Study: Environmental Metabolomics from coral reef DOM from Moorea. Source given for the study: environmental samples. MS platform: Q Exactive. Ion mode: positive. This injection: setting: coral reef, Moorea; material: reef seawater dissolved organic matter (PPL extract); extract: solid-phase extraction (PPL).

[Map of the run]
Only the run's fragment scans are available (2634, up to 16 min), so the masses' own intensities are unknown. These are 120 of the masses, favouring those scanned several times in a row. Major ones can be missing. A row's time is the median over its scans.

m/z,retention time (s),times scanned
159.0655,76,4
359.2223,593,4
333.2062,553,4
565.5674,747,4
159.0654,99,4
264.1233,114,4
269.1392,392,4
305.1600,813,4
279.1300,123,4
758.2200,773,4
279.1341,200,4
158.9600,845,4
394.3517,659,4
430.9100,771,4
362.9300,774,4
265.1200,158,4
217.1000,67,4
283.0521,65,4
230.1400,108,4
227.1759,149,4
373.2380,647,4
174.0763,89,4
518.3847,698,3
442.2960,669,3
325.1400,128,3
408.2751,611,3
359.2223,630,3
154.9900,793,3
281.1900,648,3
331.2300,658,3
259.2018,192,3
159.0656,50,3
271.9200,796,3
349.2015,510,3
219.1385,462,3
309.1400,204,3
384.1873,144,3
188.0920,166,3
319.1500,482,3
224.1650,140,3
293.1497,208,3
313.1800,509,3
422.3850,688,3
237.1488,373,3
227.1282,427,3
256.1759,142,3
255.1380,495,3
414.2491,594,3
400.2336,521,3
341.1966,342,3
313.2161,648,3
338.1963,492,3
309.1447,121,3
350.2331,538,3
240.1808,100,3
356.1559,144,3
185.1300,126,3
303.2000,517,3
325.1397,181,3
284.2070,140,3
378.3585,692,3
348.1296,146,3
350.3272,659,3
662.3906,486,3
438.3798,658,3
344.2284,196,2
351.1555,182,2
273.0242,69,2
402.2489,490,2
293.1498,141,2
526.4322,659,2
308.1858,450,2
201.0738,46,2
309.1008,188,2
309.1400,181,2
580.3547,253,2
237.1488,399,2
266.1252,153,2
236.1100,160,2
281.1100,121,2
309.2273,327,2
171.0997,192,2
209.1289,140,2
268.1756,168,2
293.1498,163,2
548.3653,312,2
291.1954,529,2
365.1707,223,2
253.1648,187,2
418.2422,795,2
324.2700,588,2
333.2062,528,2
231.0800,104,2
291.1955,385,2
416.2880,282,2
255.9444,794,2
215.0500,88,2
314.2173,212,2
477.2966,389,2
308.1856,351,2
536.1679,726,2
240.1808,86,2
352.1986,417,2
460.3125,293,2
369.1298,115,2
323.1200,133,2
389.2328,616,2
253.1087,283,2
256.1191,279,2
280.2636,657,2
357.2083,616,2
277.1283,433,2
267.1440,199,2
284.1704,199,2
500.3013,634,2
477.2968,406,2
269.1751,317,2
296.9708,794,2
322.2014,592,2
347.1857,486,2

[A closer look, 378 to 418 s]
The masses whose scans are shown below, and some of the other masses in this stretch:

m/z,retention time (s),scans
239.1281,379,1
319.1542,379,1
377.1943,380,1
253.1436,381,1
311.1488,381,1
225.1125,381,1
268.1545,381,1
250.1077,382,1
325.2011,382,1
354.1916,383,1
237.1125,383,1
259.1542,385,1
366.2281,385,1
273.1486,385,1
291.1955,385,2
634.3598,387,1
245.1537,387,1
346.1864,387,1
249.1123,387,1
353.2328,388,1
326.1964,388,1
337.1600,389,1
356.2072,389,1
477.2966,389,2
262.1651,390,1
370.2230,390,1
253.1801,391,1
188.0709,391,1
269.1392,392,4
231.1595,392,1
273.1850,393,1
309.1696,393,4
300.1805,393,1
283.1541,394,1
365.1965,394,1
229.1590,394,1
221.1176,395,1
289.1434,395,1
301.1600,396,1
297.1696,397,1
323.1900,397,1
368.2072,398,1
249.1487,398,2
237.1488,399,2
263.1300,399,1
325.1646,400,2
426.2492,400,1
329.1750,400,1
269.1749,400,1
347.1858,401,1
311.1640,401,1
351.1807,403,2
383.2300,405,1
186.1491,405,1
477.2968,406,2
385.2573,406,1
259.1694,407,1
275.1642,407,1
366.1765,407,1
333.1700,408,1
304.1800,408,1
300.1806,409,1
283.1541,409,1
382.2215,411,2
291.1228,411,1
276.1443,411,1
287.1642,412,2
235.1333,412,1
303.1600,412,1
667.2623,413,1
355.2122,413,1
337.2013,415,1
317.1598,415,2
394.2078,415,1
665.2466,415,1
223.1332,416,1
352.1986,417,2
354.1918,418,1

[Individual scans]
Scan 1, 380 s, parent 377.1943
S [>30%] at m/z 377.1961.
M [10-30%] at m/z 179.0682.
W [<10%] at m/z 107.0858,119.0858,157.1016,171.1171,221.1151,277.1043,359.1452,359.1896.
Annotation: Ion C19H30NaO6+, likely [M+Na]+ of C19H30O6; structure open. Estimated probability 0.93.
Peak formulas, by exact mass:
  107.0858: C8H11+
  119.0858: C9H11+
  157.1016: C12H13+
  171.1171: C13H15+
  179.0682: C8H12NaO3+
  221.1151: C11H18NaO3+
  277.1043: C13H18NaO5+
  377.1961: C19H30NaO6+ precursor

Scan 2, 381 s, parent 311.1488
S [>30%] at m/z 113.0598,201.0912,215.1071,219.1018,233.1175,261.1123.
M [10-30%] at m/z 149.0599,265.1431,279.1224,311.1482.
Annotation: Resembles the [M+H]+ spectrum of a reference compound (COC(=O)C1=CC(O)C23OOC1CC2(C)CCC3C(C)C, m/z 297.1697); the precursor differs by +O -H2. Ion C16H23O6+, neutral C16H22O6. Treat the relationship as a lead only.
Peak formulas, by exact mass:
  149.0599: C9H9O2+
  201.0912: C13H13O2+
  215.1071: C14H15O2+
  219.1018: C13H15O3+ (C3H8O3 lost)
  233.1175: C14H17O3+ (C2H6O3 lost)
  261.1123: C15H17O4+
  265.1431: C15H21O4+ (CH2O2 lost)
  279.1224: C15H19O5+ (CH4O lost)
  311.1482: C16H23O6+ precursor

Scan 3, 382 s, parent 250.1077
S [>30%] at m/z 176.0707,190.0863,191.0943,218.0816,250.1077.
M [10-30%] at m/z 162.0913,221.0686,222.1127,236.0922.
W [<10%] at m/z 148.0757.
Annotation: The ion is C13H16NO4+. Estimated probability 0.94.
Peak formulas, by exact mass:
  148.0757: C9H10NO+
  162.0913: C10H12NO+ (C3H4O3 lost)
  176.0707: C10H10NO2+ (C3H6O2 lost)
  190.0863: C11H12NO2+ (C2H4O2 lost)
  191.0943: C11H13NO2+•
  218.0816: C12H12NO3+ (CH4O lost)
  221.0686: C11H11NO4+•
  222.1127: C12H16NO3+ (CO lost)
  236.0922: C12H14NO4+ (CH2 lost)
  250.1077: C13H16NO4+ precursor

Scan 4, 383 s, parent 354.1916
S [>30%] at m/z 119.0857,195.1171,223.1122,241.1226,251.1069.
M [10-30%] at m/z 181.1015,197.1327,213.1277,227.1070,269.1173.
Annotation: Ion C18H28NO6+, likely [M+NH4]+ of C18H24O6; structure open. Estimated probability 1.00.
Peak formulas, by exact mass:
  119.0857: C9H11+
  181.1015: C14H13+
  195.1171: C15H15+
  197.1327: C15H17+
  213.1277: C15H17O+
  223.1122: C16H15O+
  227.1070: C15H15O2+
  241.1226: C16H17O2+
  251.1069: C17H15O2+
  269.1173: C17H17O3+

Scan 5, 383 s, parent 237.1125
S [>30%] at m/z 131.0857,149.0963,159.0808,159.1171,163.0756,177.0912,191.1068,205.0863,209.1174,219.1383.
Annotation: The ion is C13H17O4+. Estimated probability 0.99.
Peak formulas, by exact mass:
  149.0963: C10H13O+ (C3H4O3 lost)
  159.0808: C11H11O+ (C2H6O3 lost)
  159.1171: C12H15+ (CH2O4 lost)
  163.0756: C10H11O2+ (C3H6O2 lost)
  177.0912: C11H13O2+ (C2H4O2 lost)
  191.1068: C12H15O2+ (CH2O2 lost)
  205.0863: C12H13O3+ (CH4O lost)
  209.1174: C12H17O3+ (CO lost)

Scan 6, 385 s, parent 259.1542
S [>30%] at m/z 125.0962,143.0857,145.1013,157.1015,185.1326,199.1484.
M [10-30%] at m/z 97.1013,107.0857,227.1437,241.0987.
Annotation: Tentative composition C13H23O5+. This scan alone may not settle the call. Estimated probability 0.70.
Peak formulas, by exact mass:
  97.1013: C7H13+
  107.0857: C8H11+
  125.0962: C8H13O+
  143.0857: C11H11+
  157.1015: C12H13+

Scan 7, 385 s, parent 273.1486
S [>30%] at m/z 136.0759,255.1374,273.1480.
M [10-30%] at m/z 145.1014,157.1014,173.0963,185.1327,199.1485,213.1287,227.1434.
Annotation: The ion is C17H21O3+. This scan alone may not settle the call. Estimated probability 0.93.
Peak formulas, by exact mass:
  157.1014: C12H13+
  173.0963: C12H13O+
  185.1327: C14H17+ (C3H4O3 lost)
  199.1485: C15H19+ (C2H2O3 lost)
  213.1287: C15H17O+ (C2H4O2 lost)
  227.1434: C16H19O+ (CH2O2 lost)
  255.1374: C17H19O2+ (H2O lost)
  273.1480: C17H21O3+ precursor

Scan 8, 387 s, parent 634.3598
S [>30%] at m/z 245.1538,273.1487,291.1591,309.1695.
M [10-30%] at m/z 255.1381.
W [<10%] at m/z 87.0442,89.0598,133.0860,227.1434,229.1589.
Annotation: Ion C34H52NO10+, likely [M+NH4]+ of C34H48O10; structure open. Estimated probability 0.87.
Candidates for C34H48O10 [M+NH4]+, with the chance of each:
  cinnafragrin A, CC(=O)OC1C=C(C2OC3OC(O)C4=CC(OC(C)=O)C5C(C)(C)CCCC5(C)C43O2)C(O)(C=O)C2(C)CCCC(C)(C)C12 0.11
  other 0.89
Peak formulas, by exact mass:
  227.1434: C16H19O+
  229.1589: C16H21O+
  245.1538: C16H21O2+
  255.1381: C17H19O2+
  273.1487: C17H21O3+
  291.1591: C17H23O4+
  309.1695: C17H25O5+

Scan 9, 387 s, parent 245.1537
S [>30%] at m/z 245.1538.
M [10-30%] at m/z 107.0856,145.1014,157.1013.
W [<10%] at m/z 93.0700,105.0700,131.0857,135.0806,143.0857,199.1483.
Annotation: The ion is C16H21O2+. Estimated probability 1.00.
Peak formulas, by exact mass:
  93.0700: C7H9+
  105.0700: C8H9+
  107.0856: C8H11+
  135.0806: C9H11O+
  143.0857: C11H11+
  157.1013: C12H13+ (C4H8O2 lost)
  199.1483: C15H19+ (CH2O2 lost)
  245.1538: C16H21O2+ precursor

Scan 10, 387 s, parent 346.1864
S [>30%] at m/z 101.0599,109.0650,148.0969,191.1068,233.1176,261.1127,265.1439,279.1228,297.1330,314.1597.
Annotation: The ion is C16H28NO7+. Estimated probability 1.00.
Peak formulas, by exact mass:
  101.0599: C5H9O2+
  109.0650: C7H9O+
  233.1176: C14H17O3+
  261.1127: C15H17O4+
  265.1439: C15H21O4+
  279.1228: C15H19O5+
  297.1330: C15H21O6+
  314.1597: C15H24NO6+ (CH4O lost)

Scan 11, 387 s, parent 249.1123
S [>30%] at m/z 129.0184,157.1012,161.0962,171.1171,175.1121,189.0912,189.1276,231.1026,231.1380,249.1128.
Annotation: The ion is C14H17O4+. Estimated probability 0.99.
Peak formulas, by exact mass:
  129.0184: C5H5O4+
  157.1012: C12H13+ (C2H4O4 lost)
  161.0962: C11H13O+ (C3H4O3 lost)
  171.1171: C13H15+ (CH2O4 lost)
  175.1121: C12H15O+ (C2H2O3 lost)
  189.0912: C12H13O2+ (C2H4O2 lost)
  231.1026: C14H15O3+ (H2O lost)
  249.1128: C14H17O4+ precursor

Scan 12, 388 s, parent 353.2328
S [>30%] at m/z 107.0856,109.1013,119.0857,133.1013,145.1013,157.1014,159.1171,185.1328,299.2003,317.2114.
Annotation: The ion is C20H33O5+. Estimated probability 1.00.
Peak formulas, by exact mass:
  107.0856: C8H11+
  109.1013: C8H13+
  119.0857: C9H11+
  133.1013: C10H13+
  157.1014: C12H13+
  159.1171: C12H15+
  185.1328: C14H17+
  299.2003: C20H27O2+ (3 H2O lost)
  317.2114: C20H29O3+ (2 H2O lost)

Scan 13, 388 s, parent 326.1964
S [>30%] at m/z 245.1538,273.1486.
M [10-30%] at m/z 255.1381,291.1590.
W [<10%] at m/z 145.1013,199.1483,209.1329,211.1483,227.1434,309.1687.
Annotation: Ion C17H28NO5+, likely [M+NH4]+ of C17H24O5; structure open. Estimated probability 0.99.
Peak formulas, by exact mass:
  227.1434: C16H19O+
  245.1538: C16H21O2+
  255.1381: C17H19O2+
  273.1486: C17H21O3+ (2 H2O + NH3 lost)
  291.1590: C17H23O4+ (H2O + NH3 lost)

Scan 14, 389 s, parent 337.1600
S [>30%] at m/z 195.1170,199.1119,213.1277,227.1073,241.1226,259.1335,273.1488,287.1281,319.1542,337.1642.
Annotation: Likely calcium adduct ion: CaC13H31NO4S+. Estimated probability 0.64.

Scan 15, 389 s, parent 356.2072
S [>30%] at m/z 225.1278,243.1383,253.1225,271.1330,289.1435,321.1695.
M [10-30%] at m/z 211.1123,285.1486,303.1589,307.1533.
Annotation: The ion is C18H30NO6+. Estimated probability 1.00.
Peak formulas, by exact mass:
  211.1123: C15H15O+
  225.1278: C16H17O+
  243.1383: C16H19O2+
  253.1225: C17H17O2+
  271.1330: C17H19O3+
  285.1486: C18H21O3+
  289.1435: C17H21O4+
  303.1589: C18H23O4+ (2 H2O + NH3 lost)
  307.1533: C17H23O5+
  321.1695: C18H25O5+ (H2O + NH3 lost)

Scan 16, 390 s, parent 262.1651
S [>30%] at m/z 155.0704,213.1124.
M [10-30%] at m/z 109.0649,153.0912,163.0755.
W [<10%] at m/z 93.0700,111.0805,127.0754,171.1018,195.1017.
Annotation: Ion C12H24NO5+, likely [M+NH4]+ of C12H20O5; structure open. Much of the strong signal is not assigned to this ion.

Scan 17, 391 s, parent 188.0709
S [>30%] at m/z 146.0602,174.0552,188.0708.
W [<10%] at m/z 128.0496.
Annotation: The ion is C11H10NO2+. Estimated probability 1.00.
Peak formulas, by exact mass:
  128.0496: C9H6N+ (C2H4O2 lost)
  146.0602: C9H8NO+ (C2H2O lost)
  174.0552: C10H8NO2+ (CH2 lost)
  188.0708: C11H10NO2+ precursor

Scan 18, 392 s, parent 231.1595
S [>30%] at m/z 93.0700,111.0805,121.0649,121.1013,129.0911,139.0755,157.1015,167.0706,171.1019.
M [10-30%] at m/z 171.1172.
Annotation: Ion C12H23O4+, likely [M+H]+ of C12H22O4; structure open. Estimated probability 0.95.
Peak formulas, by exact mass:
  93.0700: C7H9+
  111.0805: C7H11O+
  121.0649: C8H9O+
  121.1013: C9H13+
  129.0911: C7H13O2+
  171.1019: C9H15O3+ (C3H8O lost)

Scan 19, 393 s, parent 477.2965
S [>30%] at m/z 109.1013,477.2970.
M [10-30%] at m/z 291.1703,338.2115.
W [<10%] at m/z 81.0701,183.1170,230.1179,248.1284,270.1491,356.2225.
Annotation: Ion C26H41N2O6+, likely [M+H]+ of C26H40N2O6; structure open. Estimated probability 0.81.
Peak formulas, by exact mass:
  81.0701: C6H9+
  109.1013: C8H13+
  183.1170: C14H15+
  230.1179: C14H16NO2+
  248.1284: C14H18NO3+
  270.1491: C17H20NO2+
  291.1703: C16H23N2O3+
  356.2225: C22H30NO3+
  477.2970: C26H41N2O6+ precursor

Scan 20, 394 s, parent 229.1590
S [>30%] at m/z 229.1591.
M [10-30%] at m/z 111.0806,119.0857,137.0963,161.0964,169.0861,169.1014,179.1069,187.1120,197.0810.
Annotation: The ion is C16H21O+. Estimated probability 0.95.
Peak formulas, by exact mass:
  111.0806: C7H11O+
  119.0857: C9H11+
  137.0963: C9H13O+ (C7H8 lost)
  161.0964: C11H13O+ (C5H8 lost)
  169.1014: C13H13+ (C3H8O lost)
  187.1120: C13H15O+ (C3H6 lost)
  229.1591: C16H21O+ precursor

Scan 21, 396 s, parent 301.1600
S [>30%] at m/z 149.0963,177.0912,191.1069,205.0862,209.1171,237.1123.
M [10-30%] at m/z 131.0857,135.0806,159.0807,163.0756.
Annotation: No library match. No confident formula. By mass alone: 149.0963 C10H13O+, 135.0806 C9H11O+.

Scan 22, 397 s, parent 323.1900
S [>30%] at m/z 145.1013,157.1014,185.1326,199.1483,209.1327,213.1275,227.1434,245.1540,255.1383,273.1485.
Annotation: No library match. No confident formula. By mass alone: 157.1014 C12H13+.

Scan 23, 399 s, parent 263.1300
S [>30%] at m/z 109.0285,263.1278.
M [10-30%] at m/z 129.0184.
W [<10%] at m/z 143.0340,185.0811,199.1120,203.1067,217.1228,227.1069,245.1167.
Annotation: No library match. No confident formula.

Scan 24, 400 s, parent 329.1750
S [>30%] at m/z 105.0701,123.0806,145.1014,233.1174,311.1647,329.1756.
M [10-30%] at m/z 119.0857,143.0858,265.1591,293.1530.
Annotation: The ion is C20H25O4+. Estimated probability 1.00.
Peak formulas, by exact mass:
  105.0701: C8H9+
  119.0857: C9H11+
  123.0806: C8H11O+
  143.0858: C11H11+
  233.1174: C14H17O3+ (C6H8O lost)
  265.1591: C19H21O+ (CH2O2 + H2O lost)
  293.1530: C20H21O2+ (2 H2O lost)
  311.1647: C20H23O3+ (H2O lost)
  329.1756: C20H25O4+ precursor

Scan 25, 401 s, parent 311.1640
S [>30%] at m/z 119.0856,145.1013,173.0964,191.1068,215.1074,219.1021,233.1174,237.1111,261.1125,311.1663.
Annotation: Tentative composition C20H23O3+. Estimated probability 0.56.
Peak formulas, by exact mass:
  119.0856: C9H11+
  173.0964: C12H13O+
  191.1068: C12H15O2+
  215.1074: C14H15O2+ (C6H8O lost)
  219.1021: C13H15O3+ (C7H8 lost)
  233.1174: C14H17O3+ (C6H6 lost)
  311.1663: C20H23O3+ precursor

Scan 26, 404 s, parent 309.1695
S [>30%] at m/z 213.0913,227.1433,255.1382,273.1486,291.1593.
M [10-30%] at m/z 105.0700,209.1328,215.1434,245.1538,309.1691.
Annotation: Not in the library, but it fragments like 5,8-Dihydroxy-3,5,8-trimethyl-4a,5,6,7,7a,8,9,9a-octahydroazuleno[6,5-b]furan-2(4H)-one (CC1=C2CC3C(CCC3(C)O)C(C)(O)CC2OC1=O) offset by +42.0106 = +C2H2O. Formula C17H24O5, [M+H]+. The link is tentative.
Peak formulas, by exact mass:
  105.0700: C8H9+
  213.0913: C14H13O2+
  227.1433: C16H19O+
  245.1538: C16H21O2+ (CH2O2 + H2O lost)
  255.1382: C17H19O2+ (3 H2O lost)
  273.1486: C17H21O3+ (2 H2O lost)
  291.1593: C17H23O4+ (H2O lost)
  309.1691: C17H25O5+ precursor

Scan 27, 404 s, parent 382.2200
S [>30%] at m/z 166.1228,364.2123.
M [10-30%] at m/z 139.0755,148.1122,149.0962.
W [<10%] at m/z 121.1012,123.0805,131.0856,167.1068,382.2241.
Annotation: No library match. No confident formula. By mass alone: 166.1228 C10H16NO+, 149.0962 C10H13O+, 148.1122 C10H14N+, 123.0805 C8H11O+, 121.1012 C9H13+.

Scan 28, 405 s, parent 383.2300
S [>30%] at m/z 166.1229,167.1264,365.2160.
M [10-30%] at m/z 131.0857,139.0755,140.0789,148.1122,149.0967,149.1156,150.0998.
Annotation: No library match. No confident formula. By mass alone: 166.1229 C10H16NO+, 149.0967 C10H13O+, 148.1122 C10H14N+.

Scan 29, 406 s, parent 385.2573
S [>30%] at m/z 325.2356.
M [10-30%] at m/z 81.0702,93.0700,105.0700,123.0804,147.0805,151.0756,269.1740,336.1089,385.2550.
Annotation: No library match. No confident formula. Mass differences fit C2H4O2 to 325.2356. By mass alone: 123.0804 C8H11O+, 105.0700 C8H9+, 93.0700 C7H9+, 81.0702 C6H9+.

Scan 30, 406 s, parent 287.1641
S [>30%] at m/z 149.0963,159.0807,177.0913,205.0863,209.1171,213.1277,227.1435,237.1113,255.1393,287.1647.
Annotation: The ion is C18H23O3+. Estimated probability 0.97.
Peak formulas, by exact mass:
  149.0963: C10H13O+
  159.0807: C11H11O+
  177.0913: C11H13O2+
  205.0863: C12H13O3+ (C6H10 lost)
  209.1171: C12H17O3+ (C6H6 lost)
  213.1277: C15H17O+ (C3H6O2 lost)
  227.1435: C16H19O+ (C2H4O2 lost)
  255.1393: C17H19O2+ (CH4O lost)
  287.1647: C18H23O3+ precursor

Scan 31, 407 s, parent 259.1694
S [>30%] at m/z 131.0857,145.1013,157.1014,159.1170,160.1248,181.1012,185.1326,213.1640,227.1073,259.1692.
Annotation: The ion is C17H23O2+. Estimated probability 1.00.
Peak formulas, by exact mass:
  157.1014: C12H13+
  159.1170: C12H15+
  160.1248: C12H16+•
  181.1012: C14H13+
  185.1326: C14H17+ (C3H6O2 lost)
  213.1640: C16H21+ (CH2O2 lost)
  259.1692: C17H23O2+ precursor

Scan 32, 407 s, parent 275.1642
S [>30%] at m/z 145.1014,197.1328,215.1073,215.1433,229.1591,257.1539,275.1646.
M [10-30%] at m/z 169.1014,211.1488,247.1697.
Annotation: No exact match. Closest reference: Damsin, C=C1C(=O)OC2C1CCC(C)C1CCC(=O)C12C ([M+H]+ 249.1485), shifted by +26.0157 (+C2H2). So [M+H]+ of C17H22O3. Probably C2H2 more (two carbons and a double bond); the site is not known. The scaffold is a hypothesis.
Peak formulas, by exact mass:
  169.1014: C13H13+
  197.1328: C15H17+ (C2H6O3 lost)
  211.1488: C16H19+ (CH2O2 + H2O lost)
  215.1073: C14H15O2+ (C3H8O lost)
  215.1433: C15H19O+ (C2H4O2 lost)
  229.1591: C16H21O+ (CH2O2 lost)
  257.1539: C17H21O2+ (H2O lost)
  275.1646: C17H23O3+ precursor

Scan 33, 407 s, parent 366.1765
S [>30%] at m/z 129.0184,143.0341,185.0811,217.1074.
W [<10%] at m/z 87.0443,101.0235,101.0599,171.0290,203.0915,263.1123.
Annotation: Ion C15H28NO9+, likely [M+NH4]+ of C15H24O9; structure open. Estimated probability 0.98. Likely class: Carboxylic acids and derivatives.
Peak formulas, by exact mass:
  87.0443: C4H7O2+
  101.0235: C4H5O3+
  101.0599: C5H9O2+
  129.0184: C5H5O4+
  143.0341: C6H7O4+
  171.0290: C7H7O5+
  185.0811: C9H13O4+
  203.0915: C9H15O5+
  217.1074: C10H17O5+

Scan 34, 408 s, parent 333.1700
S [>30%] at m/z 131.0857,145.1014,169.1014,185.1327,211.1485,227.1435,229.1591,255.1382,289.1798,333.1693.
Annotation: The ion is C19H25O5+. Estimated probability 1.00.
Peak formulas, by exact mass:
  169.1014: C13H13+
  185.1327: C14H17+
  211.1485: C16H19+
  227.1435: C16H19O+
  229.1591: C16H21O+
  255.1382: C17H19O2+ (C2H6O3 lost)
  289.1798: C18H25O3+ (CO2 lost)
  333.1693: C19H25O5+ precursor

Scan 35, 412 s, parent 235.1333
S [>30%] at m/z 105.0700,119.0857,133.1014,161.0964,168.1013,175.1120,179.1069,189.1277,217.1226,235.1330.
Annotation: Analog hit: artemisinin | CC1CCC2C(C)C(=O)OC3OC4(C)CCC1C32OO4 | [M+H-2H2O]+ | delta -12.0000 | -C. Ion formula C14H19O3+. The scaffold is a hypothesis.
Peak formulas, by exact mass:
  105.0700: C8H9+
  119.0857: C9H11+
  133.1014: C10H13+
  161.0964: C11H13O+ (C3H6O2 lost)
  175.1120: C12H15O+ (C2H4O2 lost)
  179.1069: C11H15O2+ (C3H4O lost)
  189.1277: C13H17O+ (CH2O2 lost)
  217.1226: C14H17O2+ (H2O lost)
  235.1330: C14H19O3+ precursor

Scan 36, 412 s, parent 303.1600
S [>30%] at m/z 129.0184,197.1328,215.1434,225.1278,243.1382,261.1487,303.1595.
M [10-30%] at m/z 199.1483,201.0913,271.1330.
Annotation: Tentative composition C18H23O4+. This scan alone may not settle the call. Estimated probability 0.82.
Peak formulas, by exact mass:
  129.0184: C5H5O4+
  197.1328: C15H17+
  199.1483: C15H19+
  201.0913: C13H13O2+
  215.1434: C15H19O+ (C3H4O3 lost)
  225.1278: C16H17O+ (C2H6O3 lost)
  243.1382: C16H19O2+ (C2H4O2 lost)
  261.1487: C16H21O3+ (C2H2O lost)
  271.1330: C17H19O3+ (CH4O lost)
  303.1595: C18H23O4+ precursor

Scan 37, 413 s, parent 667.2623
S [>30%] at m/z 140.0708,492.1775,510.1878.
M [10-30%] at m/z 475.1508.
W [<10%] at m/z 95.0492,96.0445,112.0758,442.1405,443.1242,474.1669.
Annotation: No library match. Candidate ion formulas, none certain: C33H39N4O11+, score 0.38. By mass alone: 140.0708 C7H10NO2+, 112.0758 C6H10NO+, 96.0445 C5H6NO+, 95.0492 C6H7O+.

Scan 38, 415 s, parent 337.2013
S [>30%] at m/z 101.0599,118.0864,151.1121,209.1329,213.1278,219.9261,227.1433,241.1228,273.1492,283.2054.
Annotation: Tentative composition C19H29O5+. Estimated probability 0.67.
Peak formulas, by exact mass:
  101.0599: C5H9O2+
  151.1121: C10H15O+
  209.1329: C16H17+
  227.1433: C16H19O+
  241.1228: C16H17O2+
  273.1492: C17H21O3+

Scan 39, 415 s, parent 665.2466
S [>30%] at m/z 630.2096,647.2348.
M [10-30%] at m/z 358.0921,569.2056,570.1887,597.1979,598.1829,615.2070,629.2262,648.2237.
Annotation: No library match. Candidate ion formulas, none certain: C33H37N4O11+, score 0.80. Top candidate: [M+H]+ of C33H36N4O11. If C33H37N4O11+: peaks explained: 647.2348 C33H35N4O10+, 630.2096 C33H32N3O10+, 629.2262 C33H33N4O9+, 598.1829 C32H28N3O9+, 597.1979 C32H29N4O8+, 570.1887 C31H28N3O8+, 569.2056 C31H29N4O7+, 358.0921 C18H16NO7+. Mass differences fit H2O to 647.2348, H2O + NH3 to 630.2096, 2 H2O to 629.2262.

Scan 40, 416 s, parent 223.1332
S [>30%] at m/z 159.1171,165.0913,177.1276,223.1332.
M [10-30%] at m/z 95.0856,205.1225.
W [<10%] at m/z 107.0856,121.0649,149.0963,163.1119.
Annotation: Ion C13H19O3+, likely [M+H]+ of C13H18O3; structure open. Estimated probability 0.74.
Peak formulas, by exact mass:
  95.0856: C7H11+
  107.0856: C8H11+
  121.0649: C8H9O+
  149.0963: C10H13O+ (C3H6O2 lost)
  159.1171: C12H15+ (CH2O2 + H2O lost)
  163.1119: C11H15O+ (C2H4O2 lost)
  165.0913: C10H13O2+ (C3H6O lost)
  177.1276: C12H17O+ (CH2O2 lost)
  205.1225: C13H17O2+ (H2O lost)
  223.1332: C13H19O3+ precursor

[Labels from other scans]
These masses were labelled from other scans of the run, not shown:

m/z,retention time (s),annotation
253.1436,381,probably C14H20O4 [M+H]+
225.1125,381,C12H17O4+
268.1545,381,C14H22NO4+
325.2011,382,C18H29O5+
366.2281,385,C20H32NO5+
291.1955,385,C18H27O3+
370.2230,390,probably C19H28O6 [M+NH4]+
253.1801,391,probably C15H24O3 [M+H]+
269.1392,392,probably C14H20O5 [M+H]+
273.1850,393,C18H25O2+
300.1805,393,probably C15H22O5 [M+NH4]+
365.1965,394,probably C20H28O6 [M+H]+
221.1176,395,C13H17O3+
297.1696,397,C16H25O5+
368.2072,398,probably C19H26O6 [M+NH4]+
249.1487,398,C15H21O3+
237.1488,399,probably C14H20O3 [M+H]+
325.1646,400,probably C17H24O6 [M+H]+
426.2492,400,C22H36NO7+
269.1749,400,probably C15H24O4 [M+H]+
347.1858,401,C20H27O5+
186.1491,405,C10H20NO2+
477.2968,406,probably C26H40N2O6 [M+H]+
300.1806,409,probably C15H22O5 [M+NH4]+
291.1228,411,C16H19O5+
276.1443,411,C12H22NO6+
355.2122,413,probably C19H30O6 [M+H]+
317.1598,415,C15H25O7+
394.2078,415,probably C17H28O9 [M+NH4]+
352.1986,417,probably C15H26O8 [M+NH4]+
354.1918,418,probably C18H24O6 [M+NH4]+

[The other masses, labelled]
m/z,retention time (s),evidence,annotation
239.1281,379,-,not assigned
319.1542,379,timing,probably [M+H-H2O]+ of the molecule that gives 354.1916 (C18H24O6)
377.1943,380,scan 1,probably C19H30O6 [M+Na]+
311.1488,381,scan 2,probably C16H22O6 [M+H]+
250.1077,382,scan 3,C13H16NO4+
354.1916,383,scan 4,probably C18H24O6 [M+NH4]+
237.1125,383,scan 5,C13H17O4+
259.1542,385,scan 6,tentatively C13H23O5+
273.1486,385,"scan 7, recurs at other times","probably C17H21O3+ (perhaps background, or a peak's tail)"
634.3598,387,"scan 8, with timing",probably [2M+NH4]+ of the molecule that gives 326.1964 (C17H24O5)
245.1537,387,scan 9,C16H21O2+
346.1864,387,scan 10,C16H28NO7+
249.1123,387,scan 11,C14H17O4+
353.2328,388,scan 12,C20H33O5+
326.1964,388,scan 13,probably C17H24O5 [M+NH4]+
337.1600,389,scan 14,probably a calcium adduct ion
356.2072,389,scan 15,C18H30NO6+
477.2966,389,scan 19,probably C26H40N2O6 [M+H]+
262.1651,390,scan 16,probably C12H20O5 [M+NH4]+ (the spectrum may be mixed)
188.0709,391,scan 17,C11H10NO2+
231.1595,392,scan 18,probably C12H22O4 [M+H]+
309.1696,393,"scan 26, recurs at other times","probably C17H24O5 [M+H]+ (perhaps background, or a peak's tail)"
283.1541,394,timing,probably [M+H]+ of the molecule that gives 300.1805 (C15H22O5)
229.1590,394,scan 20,C16H21O+
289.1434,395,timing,probably [M+H-2H2O]+ of the molecule that gives 325.1646 (C17H24O6)
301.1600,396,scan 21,not assigned
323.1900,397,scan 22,not assigned
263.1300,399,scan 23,not assigned
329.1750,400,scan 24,C20H25O4+
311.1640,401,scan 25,tentatively C20H23O3+
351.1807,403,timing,probably [M+H]+ of the molecule that gives 368.2072 (C19H26O6)
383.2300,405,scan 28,not assigned
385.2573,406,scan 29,not assigned
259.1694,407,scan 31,C17H23O2+
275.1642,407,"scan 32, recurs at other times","probably C17H22O3 [M+H]+ (perhaps background, or a peak's tail)"
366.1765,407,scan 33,probably C15H24O9 [M+NH4]+
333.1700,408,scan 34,C19H25O5+
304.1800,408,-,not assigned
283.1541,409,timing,probably [M+H]+ of the molecule that gives 300.1806 (C15H22O5)
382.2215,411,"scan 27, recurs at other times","not assigned (perhaps background, or a peak's tail)"
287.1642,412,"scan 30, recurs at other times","C18H23O3+ (perhaps background, or a peak's tail)"
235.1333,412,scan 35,C14H19O3+
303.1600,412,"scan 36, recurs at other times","tentatively C18H23O4+ (perhaps background, or a peak's tail)"
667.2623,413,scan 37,not assigned
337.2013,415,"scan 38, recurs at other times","tentatively C19H29O5+ (perhaps background, or a peak's tail)"
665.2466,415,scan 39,not assigned
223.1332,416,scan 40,probably C13H18O3 [M+H]+

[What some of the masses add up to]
- At 383 s, 2 masses probably come from one molecule, C18H24O6: 354.1916 [M+NH4]+ and 319.1542 [M+H-H2O]+.
- At 388 s, 2 masses probably come from one molecule, C17H24O5: 326.1964 [M+NH4]+ and 634.3598 [2M+NH4]+.
- At 393 s, 2 masses probably come from one molecule, C15H22O5: 300.1805 [M+NH4]+ and 283.1541 [M+H]+.
- At 398 s, 2 masses probably come from one molecule, C19H26O6: 368.2072 [M+NH4]+ and 351.1807 [M+H]+.
- At 400 s, 2 masses probably come from one molecule, C17H24O6: 325.1646 [M+H]+ and 289.1434 [M+H-2H2O]+.
- At 409 s, 2 masses probably come from one molecule, C15H22O5: 300.1806 [M+NH4]+ and 283.1541 [M+H]+.